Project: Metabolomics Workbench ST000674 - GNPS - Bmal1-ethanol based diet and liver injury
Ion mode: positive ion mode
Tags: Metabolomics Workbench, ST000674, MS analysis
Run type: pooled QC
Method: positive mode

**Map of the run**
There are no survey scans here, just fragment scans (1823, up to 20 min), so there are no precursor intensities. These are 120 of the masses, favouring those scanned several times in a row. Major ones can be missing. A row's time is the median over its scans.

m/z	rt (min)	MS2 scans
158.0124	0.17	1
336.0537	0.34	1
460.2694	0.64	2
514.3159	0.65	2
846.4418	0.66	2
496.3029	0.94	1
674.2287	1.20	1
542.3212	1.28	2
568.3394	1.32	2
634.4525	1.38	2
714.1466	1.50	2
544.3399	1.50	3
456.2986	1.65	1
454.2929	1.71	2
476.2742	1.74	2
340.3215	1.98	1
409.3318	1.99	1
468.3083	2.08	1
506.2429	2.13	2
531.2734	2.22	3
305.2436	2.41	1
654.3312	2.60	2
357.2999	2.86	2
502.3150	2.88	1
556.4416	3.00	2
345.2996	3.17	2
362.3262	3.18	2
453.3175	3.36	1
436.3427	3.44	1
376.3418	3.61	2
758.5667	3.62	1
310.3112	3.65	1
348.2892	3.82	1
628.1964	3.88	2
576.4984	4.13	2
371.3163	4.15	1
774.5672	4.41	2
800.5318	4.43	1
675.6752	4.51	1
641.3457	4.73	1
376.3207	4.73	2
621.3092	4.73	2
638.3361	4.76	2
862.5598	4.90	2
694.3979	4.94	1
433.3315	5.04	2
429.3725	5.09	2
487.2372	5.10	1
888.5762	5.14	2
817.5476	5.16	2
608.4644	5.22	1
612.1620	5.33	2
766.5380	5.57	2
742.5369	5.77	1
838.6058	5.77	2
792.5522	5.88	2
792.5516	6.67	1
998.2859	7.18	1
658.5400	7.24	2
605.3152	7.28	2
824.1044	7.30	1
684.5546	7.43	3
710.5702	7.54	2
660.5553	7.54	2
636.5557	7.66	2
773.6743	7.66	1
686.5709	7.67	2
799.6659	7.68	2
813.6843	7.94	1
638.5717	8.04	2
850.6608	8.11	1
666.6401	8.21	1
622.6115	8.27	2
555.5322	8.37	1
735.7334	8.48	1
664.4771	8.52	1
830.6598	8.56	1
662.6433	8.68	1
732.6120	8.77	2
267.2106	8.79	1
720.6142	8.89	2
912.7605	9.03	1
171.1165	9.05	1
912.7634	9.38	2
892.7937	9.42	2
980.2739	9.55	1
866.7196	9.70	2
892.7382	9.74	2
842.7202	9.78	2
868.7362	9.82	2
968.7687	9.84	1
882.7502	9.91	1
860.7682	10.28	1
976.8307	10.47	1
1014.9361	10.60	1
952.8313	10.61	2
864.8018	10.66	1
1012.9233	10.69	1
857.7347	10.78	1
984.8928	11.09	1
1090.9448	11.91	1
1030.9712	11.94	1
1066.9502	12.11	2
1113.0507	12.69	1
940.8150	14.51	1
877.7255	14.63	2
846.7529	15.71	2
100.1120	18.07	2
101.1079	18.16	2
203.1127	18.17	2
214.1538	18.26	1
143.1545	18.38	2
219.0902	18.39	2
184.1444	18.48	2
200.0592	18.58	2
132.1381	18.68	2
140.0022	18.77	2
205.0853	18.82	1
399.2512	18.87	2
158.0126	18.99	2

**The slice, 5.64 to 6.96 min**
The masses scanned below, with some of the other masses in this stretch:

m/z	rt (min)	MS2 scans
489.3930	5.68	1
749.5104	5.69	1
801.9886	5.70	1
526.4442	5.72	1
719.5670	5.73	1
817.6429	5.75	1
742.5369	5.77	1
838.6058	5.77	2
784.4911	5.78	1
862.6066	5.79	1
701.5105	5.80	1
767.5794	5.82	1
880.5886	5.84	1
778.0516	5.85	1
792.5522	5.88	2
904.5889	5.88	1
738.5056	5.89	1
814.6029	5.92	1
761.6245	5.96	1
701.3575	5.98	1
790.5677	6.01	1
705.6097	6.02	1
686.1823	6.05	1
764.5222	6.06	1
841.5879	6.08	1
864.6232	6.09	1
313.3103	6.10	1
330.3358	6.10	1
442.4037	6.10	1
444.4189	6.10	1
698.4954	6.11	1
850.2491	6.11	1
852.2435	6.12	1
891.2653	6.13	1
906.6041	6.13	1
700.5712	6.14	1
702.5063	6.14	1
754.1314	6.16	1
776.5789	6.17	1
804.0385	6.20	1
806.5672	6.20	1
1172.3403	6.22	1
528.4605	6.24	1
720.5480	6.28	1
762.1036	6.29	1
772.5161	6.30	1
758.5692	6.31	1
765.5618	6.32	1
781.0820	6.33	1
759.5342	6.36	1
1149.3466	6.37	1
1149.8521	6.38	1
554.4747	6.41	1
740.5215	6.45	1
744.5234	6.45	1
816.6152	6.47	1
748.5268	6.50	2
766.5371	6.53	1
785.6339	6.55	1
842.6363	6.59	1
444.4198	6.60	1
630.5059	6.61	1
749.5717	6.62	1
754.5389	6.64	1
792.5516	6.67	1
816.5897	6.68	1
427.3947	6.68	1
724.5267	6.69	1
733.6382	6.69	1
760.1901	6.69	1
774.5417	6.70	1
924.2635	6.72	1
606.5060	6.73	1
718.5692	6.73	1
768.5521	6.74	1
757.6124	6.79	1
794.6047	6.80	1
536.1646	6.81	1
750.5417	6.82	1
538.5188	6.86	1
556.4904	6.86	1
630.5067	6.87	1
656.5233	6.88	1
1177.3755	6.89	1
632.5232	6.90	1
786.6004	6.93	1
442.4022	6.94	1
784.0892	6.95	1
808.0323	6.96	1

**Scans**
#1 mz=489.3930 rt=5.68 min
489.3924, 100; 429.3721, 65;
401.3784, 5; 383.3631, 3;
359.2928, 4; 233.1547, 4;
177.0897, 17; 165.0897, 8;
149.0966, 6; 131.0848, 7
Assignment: Ion formula C31H53O4+; adduct and structure open.
Fragment ions: 489.3924 C31H53O4+ (precursor); 429.3721 C29H49O2+ loss of C2H4O2; 401.3784 C28H49O+ loss of C3H4O3; 359.2928 C24H39O2+ loss of C7H14O2; 233.1547 C15H21O2+; 149.0966 C10H13O+; 131.0848 C10H11+

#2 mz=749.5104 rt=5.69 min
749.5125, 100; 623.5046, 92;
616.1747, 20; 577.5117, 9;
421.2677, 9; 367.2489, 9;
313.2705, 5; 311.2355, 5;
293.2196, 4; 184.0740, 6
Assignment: Likely formula C43H73O8P ([M+H]+, ion C43H74O8P+).
Fragment ions: 749.5125 C43H74O8P+ (precursor); 367.2489 C21H35O5+
Structure candidates for C43H73O8P [M+H]+, most likely first: CCC=CCC=CCC=CCC=CCCCCCCC(=O)OC(COC(=O)CCCCCCCC=CCC=CCCCCC)COP(=O)(O)OCC, p=0.14; CCC=CCC=CCC=CCCCCCC(=O)OCC(COP(=O)(O)OCC)OC(=O)CCCCCCCCC=CCC=CCC=CCCCCC, p=0.11; CCC=CCC=CCC=CCCCCCCCCCC(=O)OC(COC(=O)CCCCCCCC=CCC=CCC=CCC)COP(=O)(O)OCC, p=0.09; CCC=CCC=CCC=CCC=CCC=CCCCCCC(=O)OC(COC(=O)CCCCCCCC=CCCCCCC)COP(=O)(O)OCC, p=0.07; CCC=CCC=CCC=CCC=CCC=CCC=CCCC(=O)OC(COC(=O)CCCCCCCCCCCCCCC)COP(=O)(O)OCC, p=0.07; other, p=0.52

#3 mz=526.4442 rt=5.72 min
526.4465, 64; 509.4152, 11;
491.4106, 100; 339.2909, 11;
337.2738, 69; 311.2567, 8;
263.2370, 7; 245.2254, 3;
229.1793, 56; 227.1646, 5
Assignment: DG 10:0_18:2, C31H56O5, [M+NH4]+; diacylglycerol by its class-specific fragments. Chain lengths come from the fragments; sn-positions and double-bond positions are open.
Fragment ions: 526.4465 C31H60NO5+ (precursor); 491.4106 C31H55O4+ loss of H2O + NH3; 339.2909 C21H39O3+ loss of C10H21NO2; 337.2738 C21H37O3+ loss of C10H23NO2; 311.2567 C19H35O3+; 263.2370 C18H31O+; 229.1793 C13H25O3+; 227.1646 C13H23O3+

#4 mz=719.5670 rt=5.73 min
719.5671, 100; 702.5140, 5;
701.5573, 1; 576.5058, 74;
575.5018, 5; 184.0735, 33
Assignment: Formula candidates: C39H80N2O7P+, score 0.45. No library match.

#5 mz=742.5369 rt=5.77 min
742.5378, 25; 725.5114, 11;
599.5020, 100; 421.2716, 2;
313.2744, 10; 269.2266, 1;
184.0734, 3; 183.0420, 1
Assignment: Tentatively CCCCCC=CCC=CCC=CCC=CCCCC(=O)OC(COC(=O)CCCCCCCCCCCCCCC)COP(=O)(O)OCC or a related isomer (C41H73O8P, [M+NH4]+).
Fragment ions: 742.5378 C41H77NO8P+ (precursor); 725.5114 C41H74O8P+ loss of NH3; 599.5020 C39H67O4+; 313.2744 C19H37O3+

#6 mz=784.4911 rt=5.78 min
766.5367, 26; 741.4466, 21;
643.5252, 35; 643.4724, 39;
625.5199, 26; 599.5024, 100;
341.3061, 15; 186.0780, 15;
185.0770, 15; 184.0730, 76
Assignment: Best ion formula, uncertain: C43H72NNaO8P+. This ion alone may not settle the call.
Fragment ions: 741.4466 C41H67NaO8P+ loss of C2H5N; 341.3061 C21H41O3+

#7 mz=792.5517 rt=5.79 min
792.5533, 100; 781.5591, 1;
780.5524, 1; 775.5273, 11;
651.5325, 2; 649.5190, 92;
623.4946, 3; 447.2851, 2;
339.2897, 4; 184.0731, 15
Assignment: Best ion formula, uncertain: C45H79NO8P+.
Fragment ions: 792.5533 C45H79NO8P+ (precursor); 775.5273 C45H76O8P+ loss of NH3; 339.2897 C21H39O3+; 184.0731 C5H15NO4P+

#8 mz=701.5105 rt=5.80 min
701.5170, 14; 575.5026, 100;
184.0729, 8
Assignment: Tentatively 1-palmitoyl-2-linoleoyl-glycero-3-phosphoethanol, CCCCCC=CCC=CCCCCCCCC(=O)OC(COC(=O)CCCCCCCCCCCCCCC)COP(=O)(O)OCC or a related isomer (C39H73O8P, [M+H]+).
Fragment ions: 701.5170 C39H74O8P+ (precursor); 575.5026 C37H67O4+ loss of C2H7O4P
Structure candidates for C39H73O8P [M+H]+, most likely first: 1-palmitoyl-2-linoleoyl-glycero-3-phosphoethanol, CCCCCC=CCC=CCCCCCCCC(=O)OC(COC(=O)CCCCCCCCCCCCCCC)COP(=O)(O)OCC, p=0.08; CCCCCCCC=CCCCCCCCC(=O)OCC(COP(=O)(O)OCC)OC(=O)CCCCCCCC=CCCCCCCC, p=0.04; CCCCC=CCCCCCCCC(=O)OCC(COP(=O)(O)OCC)OC(=O)CCCCCCCCCC=CCCCCCCCC, p=0.03; other, p=0.85

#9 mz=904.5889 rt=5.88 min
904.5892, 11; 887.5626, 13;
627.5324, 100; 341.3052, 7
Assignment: Likely formula C47H83O13P ([M+NH4]+, ion C47H87NO13P+).
Fragment ions: 904.5892 C47H87NO13P+ (precursor); 887.5626 C47H84O13P+ loss of NH3; 627.5324 C41H71O4+; 341.3052 C21H41O3+

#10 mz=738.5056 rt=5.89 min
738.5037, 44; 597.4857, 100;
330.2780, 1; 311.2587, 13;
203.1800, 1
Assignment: Ion formula C41H73NO8P+; adduct and structure open.

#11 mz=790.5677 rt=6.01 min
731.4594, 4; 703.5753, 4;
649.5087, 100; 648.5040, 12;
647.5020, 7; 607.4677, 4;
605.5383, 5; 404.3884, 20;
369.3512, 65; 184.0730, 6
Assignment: Best ion formula, uncertain: C46H81NO7P+. Class: Glycerophospholipids.
Fragment ions: 404.3884 C27H50NO+; 369.3512 C27H45+; 184.0730 C5H15NO4P+

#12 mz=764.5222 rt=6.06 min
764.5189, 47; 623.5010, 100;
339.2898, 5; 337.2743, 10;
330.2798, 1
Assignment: Ion formula C43H75NO8P+; adduct and structure open.

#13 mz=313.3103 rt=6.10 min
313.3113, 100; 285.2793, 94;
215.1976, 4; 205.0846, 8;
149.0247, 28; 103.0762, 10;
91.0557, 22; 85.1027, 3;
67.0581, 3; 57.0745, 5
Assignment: Best ion formula, uncertain: C20H41O2+.
Fragment ions: 313.3113 C20H41O2+ (precursor); 285.2793 C18H37O2+ loss of C2H4; 103.0762 C5H11O2+
Structure candidates for C20H40O2 [M+H]+, most likely first: ethyl stearate, CCCCCCCCCCCCCCCCCC(=O)OCC, p=0.43; other, p=0.57

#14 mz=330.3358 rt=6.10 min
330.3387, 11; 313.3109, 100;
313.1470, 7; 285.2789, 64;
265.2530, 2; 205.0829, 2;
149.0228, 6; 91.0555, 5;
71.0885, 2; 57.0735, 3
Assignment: A weak lead: FA 18:0 ethyl ester, C20H40O2, [M+NH4]+.
Fragment ions: 330.3387 C20H44NO2+ (precursor); 313.3109 C20H41O2+ loss of NH3; 285.2789 C18H37O2+ loss of C2H7N

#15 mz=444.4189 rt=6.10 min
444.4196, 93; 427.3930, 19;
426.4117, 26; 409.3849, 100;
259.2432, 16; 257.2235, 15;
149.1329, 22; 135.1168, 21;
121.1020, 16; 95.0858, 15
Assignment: Ion formula C30H54NO+; adduct and structure open.
Fragment ions: 444.4196 C30H54NO+ (precursor); 427.3930 C30H51O+ loss of NH3; 426.4117 C30H52N+ loss of H2O; 409.3849 C30H49+ loss of H2O + NH3; 259.2432 C19H31+ loss of C11H23NO; 149.1329 C11H17+; 135.1168 C10H15+; 121.1020 C9H13+; 95.0858 C7H11+

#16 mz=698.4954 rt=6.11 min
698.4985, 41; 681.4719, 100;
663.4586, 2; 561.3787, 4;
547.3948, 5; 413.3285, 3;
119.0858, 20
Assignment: Best ion formula, uncertain: C42H68NO7+.
Fragment ions: 698.4985 C42H68NO7+ (precursor); 681.4719 C42H65O7+ loss of NH3; 119.0858 C9H11+
Structure candidates for C42H64O7 [M+NH4]+, most likely first: CCCCCCCCCCCCCCCCCC(=O)OCC(O)C1OC(c2ccc(C)c(C)c2)OC2COC(c3ccc(C)c(C)c3)OC21, p=0.14; other, p=0.86

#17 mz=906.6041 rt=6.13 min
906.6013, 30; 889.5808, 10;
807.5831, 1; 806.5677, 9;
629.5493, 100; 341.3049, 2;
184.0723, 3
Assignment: phosphatidylinositol; PI 38:3; C47H85O13P; [M+NH4]+.
Fragment ions: 906.6013 C47H89NO13P+ (precursor); 889.5808 C47H86O13P+ loss of NH3; 629.5493 C41H73O4+

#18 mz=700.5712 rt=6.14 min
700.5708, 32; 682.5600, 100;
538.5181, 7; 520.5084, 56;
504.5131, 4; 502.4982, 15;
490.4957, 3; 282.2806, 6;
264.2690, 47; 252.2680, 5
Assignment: Fragments are those of a hexosylceramide. Mass fits HexCer 18:1;O2/16:0, C40H77NO8, as [M+H]+.
Fragment ions: 700.5708 C40H78NO8+ (precursor); 682.5600 C40H76NO7+ loss of H2O; 538.5181 C34H68NO3+ loss of C6H10O5; 520.5084 C34H66NO2+ loss of C6H12O6; 502.4982 C34H64NO+ loss of C6H14O7; 282.2806 C18H36NO+; 264.2690 C18H34N+; 252.2680 C17H34N+

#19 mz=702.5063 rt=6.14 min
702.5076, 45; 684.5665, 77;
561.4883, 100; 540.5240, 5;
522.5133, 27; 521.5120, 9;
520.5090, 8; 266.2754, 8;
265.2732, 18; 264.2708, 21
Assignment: Lipid: PE 33:2 (C38H72NO8P, [M+H]+). Sum composition; the individual chains are not resolved.
Fragment ions: 702.5076 C38H73NO8P+ (precursor); 561.4883 C36H65O4+ loss of C2H8NO4P; 520.5090 C34H66NO2+ loss of C4H7O6P

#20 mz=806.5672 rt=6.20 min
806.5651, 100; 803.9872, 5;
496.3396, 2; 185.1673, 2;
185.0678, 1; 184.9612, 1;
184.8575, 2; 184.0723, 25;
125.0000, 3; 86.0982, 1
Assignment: [M+H]+ of PC 38:6, C46H80NO8P (rule-based lipid annotation). Only the total of carbons and double bonds is known.
Fragment ions: 806.5651 C46H81NO8P+ (precursor); 184.0723 C5H15NO4P+; 125.0000 C2H6O4P+

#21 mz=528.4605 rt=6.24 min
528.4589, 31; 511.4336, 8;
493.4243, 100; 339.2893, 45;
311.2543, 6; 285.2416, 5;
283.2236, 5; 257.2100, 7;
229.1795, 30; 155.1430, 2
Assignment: Level 3: DG 10:0_18:1 | C31H58O5 | [M+NH4]+. Double-bond positions are not determined.
Fragment ions: 528.4589 C31H62NO5+ (precursor); 511.4336 C31H59O5+ loss of NH3; 493.4243 C31H57O4+ loss of H2O + NH3; 339.2893 C21H39O3+ loss of C10H23NO2; 285.2416 C17H33O3+; 257.2100 C15H29O3+; 229.1795 C13H25O3+

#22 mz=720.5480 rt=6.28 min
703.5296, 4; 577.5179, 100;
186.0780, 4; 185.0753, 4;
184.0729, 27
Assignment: Ion formula C39H79NO8P+; adduct and structure open.
Fragment ions: 577.5179 C37H69O4+; 184.0729 C5H15NO4P+

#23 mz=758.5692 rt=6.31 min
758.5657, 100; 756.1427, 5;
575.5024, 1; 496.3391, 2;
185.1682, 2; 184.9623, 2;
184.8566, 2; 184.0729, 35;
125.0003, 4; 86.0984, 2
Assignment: Fragments are those of a phosphatidylcholine. Mass fits PC 34:2, C42H80NO8P, as [M+H]+.
Fragment ions: 758.5657 C42H81NO8P+ (precursor); 496.3391 C24H51NO7P+; 184.0729 C5H15NO4P+; 125.0003 C2H6O4P+

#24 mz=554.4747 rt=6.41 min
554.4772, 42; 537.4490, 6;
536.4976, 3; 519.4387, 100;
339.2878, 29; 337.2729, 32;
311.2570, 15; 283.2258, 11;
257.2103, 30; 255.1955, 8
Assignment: Lipid: DG 30:2 (C33H60O5, [M+NH4]+). Sum composition; the individual chains are not resolved.
Fragment ions: 554.4772 C33H64NO5+ (precursor); 537.4490 C33H61O5+ loss of NH3; 519.4387 C33H59O4+ loss of H2O + NH3; 339.2878 C21H39O3+; 337.2729 C21H37O3+; 311.2570 C19H35O3+; 283.2258 C17H31O3+; 257.2103 C15H29O3+; 255.1955 C15H27O3+

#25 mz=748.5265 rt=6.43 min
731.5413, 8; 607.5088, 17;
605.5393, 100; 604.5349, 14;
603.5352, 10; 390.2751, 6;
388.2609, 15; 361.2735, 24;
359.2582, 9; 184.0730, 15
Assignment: Ion formula C43H75NO7P+; adduct and structure open.

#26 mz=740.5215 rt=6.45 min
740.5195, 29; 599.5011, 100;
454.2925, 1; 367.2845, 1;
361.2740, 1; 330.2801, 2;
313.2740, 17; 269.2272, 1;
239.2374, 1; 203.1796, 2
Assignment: Level 3: PE 36:4 | C41H74NO8P | [M+H]+. Sum composition; the individual chains are not resolved.
Fragment ions: 740.5195 C41H75NO8P+ (precursor); 599.5011 C39H67O4+ loss of C2H8NO4P; 313.2740 C19H37O3+

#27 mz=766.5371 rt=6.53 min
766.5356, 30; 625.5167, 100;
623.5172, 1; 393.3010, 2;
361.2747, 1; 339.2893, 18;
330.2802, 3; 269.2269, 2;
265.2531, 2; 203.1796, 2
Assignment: Lipid: PE 38:5 (C43H76NO8P, [M+H]+).
Fragment ions: 766.5356 C43H77NO8P+ (precursor); 339.2893 C21H39O3+

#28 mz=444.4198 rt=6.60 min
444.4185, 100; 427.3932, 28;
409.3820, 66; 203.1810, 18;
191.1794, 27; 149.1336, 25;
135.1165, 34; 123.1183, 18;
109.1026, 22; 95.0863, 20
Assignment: Ion formula C30H54NO+; adduct and structure open.
Fragment ions: 444.4185 C30H54NO+ (precursor); 427.3932 C30H51O+ loss of NH3; 409.3820 C30H49+ loss of H2O + NH3; 203.1810 C15H23+; 191.1794 C14H23+; 149.1336 C11H17+; 135.1165 C10H15+; 95.0863 C7H11+
Structure candidates, most likely first: CC(CCCC(C)(C)N)C1CCC2(C)C3=C(CCC12C)C1(C)CCC(O)C(C)(C)C1CC3 as [M+H]+, p=0.07; CC(CCCC(C)(C)O)C1CCC2(C)C3=C(CCC12C)C1(C)CCC(N)C(C)(C)C1CC3 as [M+H]+, p=0.05; 2,3-Oxidosqualene, CC(C)=CCCC(C)=CCCC(C)=CCCC=C(C)CCC=C(C)CCC1OC1(C)C as [M+NH4]+, p=0.04; other, p=0.84

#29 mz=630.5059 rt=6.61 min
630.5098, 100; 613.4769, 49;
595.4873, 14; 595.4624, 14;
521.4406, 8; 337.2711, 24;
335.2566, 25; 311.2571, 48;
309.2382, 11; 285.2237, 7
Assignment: Ion formula C39H68NO5+; adduct and structure open. This scan alone may not settle the call.

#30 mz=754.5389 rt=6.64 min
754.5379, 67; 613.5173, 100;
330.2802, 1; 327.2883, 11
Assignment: Ion formula C42H77NO8P+; adduct and structure open. Class: Glycerophospholipids.
Fragment ions: 754.5379 C42H77NO8P+ (precursor); 613.5173 C40H69O4+ loss of C2H8NO4P; 327.2883 C20H39O3+

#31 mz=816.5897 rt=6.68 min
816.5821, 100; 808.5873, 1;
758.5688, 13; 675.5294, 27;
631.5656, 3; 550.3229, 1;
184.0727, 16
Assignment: Level 3: PC O-40:8 | C48H82NO7P | [M+H]+. Only the total of carbons and double bonds is known.
Fragment ions: 816.5821 C48H83NO7P+ (precursor); 631.5656 C41H75O4+ loss of C7H8NO3P; 184.0727 C5H15NO4P+

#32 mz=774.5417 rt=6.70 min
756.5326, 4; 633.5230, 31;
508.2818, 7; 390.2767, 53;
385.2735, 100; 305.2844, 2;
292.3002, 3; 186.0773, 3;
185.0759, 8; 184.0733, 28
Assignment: Ion formula C45H77NO7P+; adduct and structure open.
Fragment ions: 756.5326 C45H75NO6P+ loss of H2O; 508.2818 C27H43NO6P+; 184.0733 C5H15NO4P+

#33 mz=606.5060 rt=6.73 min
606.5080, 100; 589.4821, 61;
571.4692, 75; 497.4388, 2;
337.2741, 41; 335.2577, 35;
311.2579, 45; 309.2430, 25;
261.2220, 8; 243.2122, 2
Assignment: [M+NH4]+ of DG 34:4, C37H64O5 (rule-based lipid annotation).
Fragment ions: 606.5080 C37H68NO5+ (precursor); 589.4821 C37H65O5+ loss of NH3; 571.4692 C37H63O4+ loss of H2O + NH3; 337.2741 C21H37O3+; 335.2577 C21H35O3+; 311.2579 C19H35O3+; 309.2430 C19H33O3+; 261.2220 C18H29O+

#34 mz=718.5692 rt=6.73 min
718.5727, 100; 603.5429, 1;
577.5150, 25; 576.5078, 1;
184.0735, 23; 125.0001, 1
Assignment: Likely formula C40H80NO7P ([M+H]+, ion C40H81NO7P+).
Fragment ions: 718.5727 C40H81NO7P+ (precursor); 184.0735 C5H15NO4P+

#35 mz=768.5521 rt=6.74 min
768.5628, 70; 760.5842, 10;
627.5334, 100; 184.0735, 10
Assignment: Ion formula C43H79NO8P+; adduct and structure open. Class: Glycerophospholipids.
Fragment ions: 768.5628 C43H79NO8P+ (precursor); 627.5334 C41H71O4+ loss of C2H8NO4P; 184.0735 C5H15NO4P+

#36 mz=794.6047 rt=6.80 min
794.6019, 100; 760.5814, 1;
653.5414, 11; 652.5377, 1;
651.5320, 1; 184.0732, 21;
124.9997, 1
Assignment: Level 3: PC O-38:5 | C46H84NO7P | [M+H]+. Sum composition; the individual chains are not resolved.
Fragment ions: 794.6019 C46H85NO7P+ (precursor); 184.0732 C5H15NO4P+

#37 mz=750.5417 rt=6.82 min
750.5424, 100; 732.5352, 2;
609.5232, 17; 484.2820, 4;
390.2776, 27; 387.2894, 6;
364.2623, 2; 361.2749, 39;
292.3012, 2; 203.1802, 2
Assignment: Likely formula C43H76NO7P ([M+H]+, ion C43H77NO7P+). Class: Glycerophospholipids.
Fragment ions: 750.5424 C43H77NO7P+ (precursor); 732.5352 C43H75NO6P+ loss of H2O; 484.2820 C25H43NO6P+; 387.2894 C25H39O3+; 361.2749 C23H37O3+; 292.3012 C20H38N+; 203.1802 C15H23+

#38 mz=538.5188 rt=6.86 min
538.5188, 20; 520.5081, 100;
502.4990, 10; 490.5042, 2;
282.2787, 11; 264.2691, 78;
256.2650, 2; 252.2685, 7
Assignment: Cer 18:1;O2/16:0, C34H67NO3, [M+H]+; ceramide by its class-specific fragments. Double-bond positions are not determined.
Fragment ions: 538.5188 C34H68NO3+ (precursor); 520.5081 C34H66NO2+ loss of H2O; 502.4990 C34H64NO+ loss of 2 H2O; 282.2787 C18H36NO+; 264.2691 C18H34N+; 252.2685 C17H34N+

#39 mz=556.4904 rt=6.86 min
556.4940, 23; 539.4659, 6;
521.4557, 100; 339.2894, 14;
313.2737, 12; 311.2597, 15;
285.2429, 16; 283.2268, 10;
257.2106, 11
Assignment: Likely formula C33H62O5 ([M+NH4]+, ion C33H66NO5+).
Fragment ions: 556.4940 C33H66NO5+ (precursor); 539.4659 C33H63O5+ loss of NH3; 521.4557 C33H61O4+ loss of H2O + NH3; 339.2894 C21H39O3+; 313.2737 C19H37O3+; 311.2597 C19H35O3+; 285.2429 C17H33O3+; 283.2268 C17H31O3+; 257.2106 C15H29O3+

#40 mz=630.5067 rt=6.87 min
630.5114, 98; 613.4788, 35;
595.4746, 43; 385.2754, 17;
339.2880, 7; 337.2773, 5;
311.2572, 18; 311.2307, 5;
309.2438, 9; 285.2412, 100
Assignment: DG 14:0_22:6, C39H64O5, [M+NH4]+; diacylglycerol by its class-specific fragments.
Fragment ions: 630.5114 C39H68NO5+ (precursor); 613.4788 C39H65O5+ loss of NH3; 595.4746 C39H63O4+ loss of H2O + NH3; 385.2754 C25H37O3+; 339.2880 C21H39O3+; 311.2572 C19H35O3+; 309.2438 C19H33O3+; 285.2412 C17H33O3+

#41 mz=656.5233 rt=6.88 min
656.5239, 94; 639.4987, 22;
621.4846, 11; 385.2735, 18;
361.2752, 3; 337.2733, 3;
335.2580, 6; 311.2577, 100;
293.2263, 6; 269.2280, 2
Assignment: [M+NH4]+ of DG 16:1_22:6, C41H66O5 (rule-based lipid annotation).
Fragment ions: 656.5239 C41H70NO5+ (precursor); 639.4987 C41H67O5+ loss of NH3; 621.4846 C41H65O4+ loss of H2O + NH3; 385.2735 C25H37O3+; 335.2580 C21H35O3+; 311.2577 C19H35O3+; 293.2263 C22H29+

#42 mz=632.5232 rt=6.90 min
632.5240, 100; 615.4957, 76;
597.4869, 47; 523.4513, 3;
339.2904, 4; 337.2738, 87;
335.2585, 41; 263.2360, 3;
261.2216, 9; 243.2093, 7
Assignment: diacylglycerol; DG 18:2_18:3; C39H66O5; [M+NH4]+. Double-bond positions are not determined.
Fragment ions: 632.5240 C39H70NO5+ (precursor); 615.4957 C39H67O5+ loss of NH3; 597.4869 C39H65O4+ loss of H2O + NH3; 339.2904 C21H39O3+; 337.2738 C21H37O3+; 335.2585 C21H35O3+; 261.2216 C18H29O+; 243.2093 C18H27+

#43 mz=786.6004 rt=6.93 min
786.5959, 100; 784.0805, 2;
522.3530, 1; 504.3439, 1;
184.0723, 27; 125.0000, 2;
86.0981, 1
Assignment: Fragments are those of a phosphatidylcholine. Mass fits PC 36:2, C44H84NO8P, as [M+H]+.
Fragment ions: 786.5959 C44H85NO8P+ (precursor); 522.3530 C26H53NO7P+; 184.0723 C5H15NO4P+; 125.0000 C2H6O4P+

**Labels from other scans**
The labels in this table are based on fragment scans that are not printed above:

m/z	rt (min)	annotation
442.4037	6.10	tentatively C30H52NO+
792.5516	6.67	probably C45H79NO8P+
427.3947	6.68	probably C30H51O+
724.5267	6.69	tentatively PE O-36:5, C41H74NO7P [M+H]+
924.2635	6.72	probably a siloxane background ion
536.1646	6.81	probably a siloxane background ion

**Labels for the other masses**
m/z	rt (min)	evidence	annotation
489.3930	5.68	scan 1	C31H53O4+
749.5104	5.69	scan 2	probably C43H73O8P [M+H]+
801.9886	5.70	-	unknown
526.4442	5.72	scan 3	DG 10:0_18:2, C31H56O5 [M+NH4]+
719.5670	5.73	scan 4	unknown
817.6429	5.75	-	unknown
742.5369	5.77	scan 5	tentatively CCCCCC=CCC=CCC=CCC=CCCCC(=O)OC(COC(=O)CCCCCCCCCCCCCCC)COP(=O)(O)OCC or an isomer, C41H73O8P [M+NH4]+
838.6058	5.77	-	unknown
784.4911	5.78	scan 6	tentatively C43H72NNaO8P+
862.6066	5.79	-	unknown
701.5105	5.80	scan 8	tentatively 1-palmitoyl-2-linoleoyl-glycero-3-phosphoethanol or an isomer, C39H73O8P [M+H]+
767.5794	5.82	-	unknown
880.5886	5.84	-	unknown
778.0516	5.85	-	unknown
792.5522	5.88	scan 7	tentatively C45H79NO8P+
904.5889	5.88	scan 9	probably C47H83O13P [M+NH4]+
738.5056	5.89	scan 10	probably C41H73NO8P+
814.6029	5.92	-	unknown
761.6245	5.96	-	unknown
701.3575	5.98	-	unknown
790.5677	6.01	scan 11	tentatively C46H81NO7P+
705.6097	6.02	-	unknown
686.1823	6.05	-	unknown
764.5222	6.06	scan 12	probably C43H75NO8P+
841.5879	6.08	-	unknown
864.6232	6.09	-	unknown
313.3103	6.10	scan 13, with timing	probably [M+H]+ of the molecule that gives 330.3358 (tentatively FA 18:0 ethyl ester)
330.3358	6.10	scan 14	tentatively FA 18:0 ethyl ester, C20H40O2 [M+NH4]+
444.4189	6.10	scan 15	C30H54NO+
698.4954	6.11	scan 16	tentatively C42H68NO7+
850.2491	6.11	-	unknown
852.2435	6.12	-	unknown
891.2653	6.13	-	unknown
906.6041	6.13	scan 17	PI 38:3, C47H85O13P [M+NH4]+
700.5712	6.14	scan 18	HexCer 18:1;O2/16:0, C40H77NO8 [M+H]+
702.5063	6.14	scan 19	PE 33:2, C38H72NO8P [M+H]+
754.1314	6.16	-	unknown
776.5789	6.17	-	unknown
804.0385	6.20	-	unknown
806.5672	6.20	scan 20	PC 38:6, C46H80NO8P [M+H]+
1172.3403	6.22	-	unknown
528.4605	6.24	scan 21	DG 10:0_18:1, C31H58O5 [M+NH4]+
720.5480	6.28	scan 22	C39H79NO8P+
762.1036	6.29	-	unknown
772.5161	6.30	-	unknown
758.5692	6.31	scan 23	PC 34:2, C42H80NO8P [M+H]+
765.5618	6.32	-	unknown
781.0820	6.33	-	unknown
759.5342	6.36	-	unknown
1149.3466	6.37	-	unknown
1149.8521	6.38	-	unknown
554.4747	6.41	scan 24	DG 30:2, C33H60O5 [M+NH4]+
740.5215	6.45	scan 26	PE 36:4, C41H74NO8P [M+H]+
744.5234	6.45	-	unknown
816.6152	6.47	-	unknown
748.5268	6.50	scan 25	probably C43H75NO7P+
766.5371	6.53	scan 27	PE 38:5, C43H76NO8P [M+H]+
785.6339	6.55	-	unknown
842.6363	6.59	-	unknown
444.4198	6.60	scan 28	C30H54NO+
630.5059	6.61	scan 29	probably C39H68NO5+
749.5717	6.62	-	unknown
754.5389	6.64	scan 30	C42H77NO8P+
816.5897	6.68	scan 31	PC O-40:8, C48H82NO7P [M+H]+
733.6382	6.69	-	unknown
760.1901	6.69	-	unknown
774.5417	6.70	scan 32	C45H77NO7P+
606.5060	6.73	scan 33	DG 34:4, C37H64O5 [M+NH4]+
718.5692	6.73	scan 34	probably C40H80NO7P [M+H]+
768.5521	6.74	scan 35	C43H79NO8P+
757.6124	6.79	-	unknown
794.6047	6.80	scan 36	PC O-38:5, C46H84NO7P [M+H]+
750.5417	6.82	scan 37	probably C43H76NO7P [M+H]+
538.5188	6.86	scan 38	Cer 18:1;O2/16:0, C34H67NO3 [M+H]+
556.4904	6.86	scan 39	probably C33H62O5 [M+NH4]+
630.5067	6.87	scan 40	DG 14:0_22:6, C39H64O5 [M+NH4]+
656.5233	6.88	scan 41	DG 16:1_22:6, C41H66O5 [M+NH4]+
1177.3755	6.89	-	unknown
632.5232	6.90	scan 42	DG 18:2_18:3, C39H66O5 [M+NH4]+
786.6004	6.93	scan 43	PC 36:2, C44H84NO8P [M+H]+
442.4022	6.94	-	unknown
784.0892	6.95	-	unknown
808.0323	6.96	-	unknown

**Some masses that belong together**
- At 6.10 min, 2 masses probably come from one molecule, tentatively FA 18:0 ethyl ester (C20H40O2): 330.3358 [M+NH4]+ and 313.3103 [M+H]+.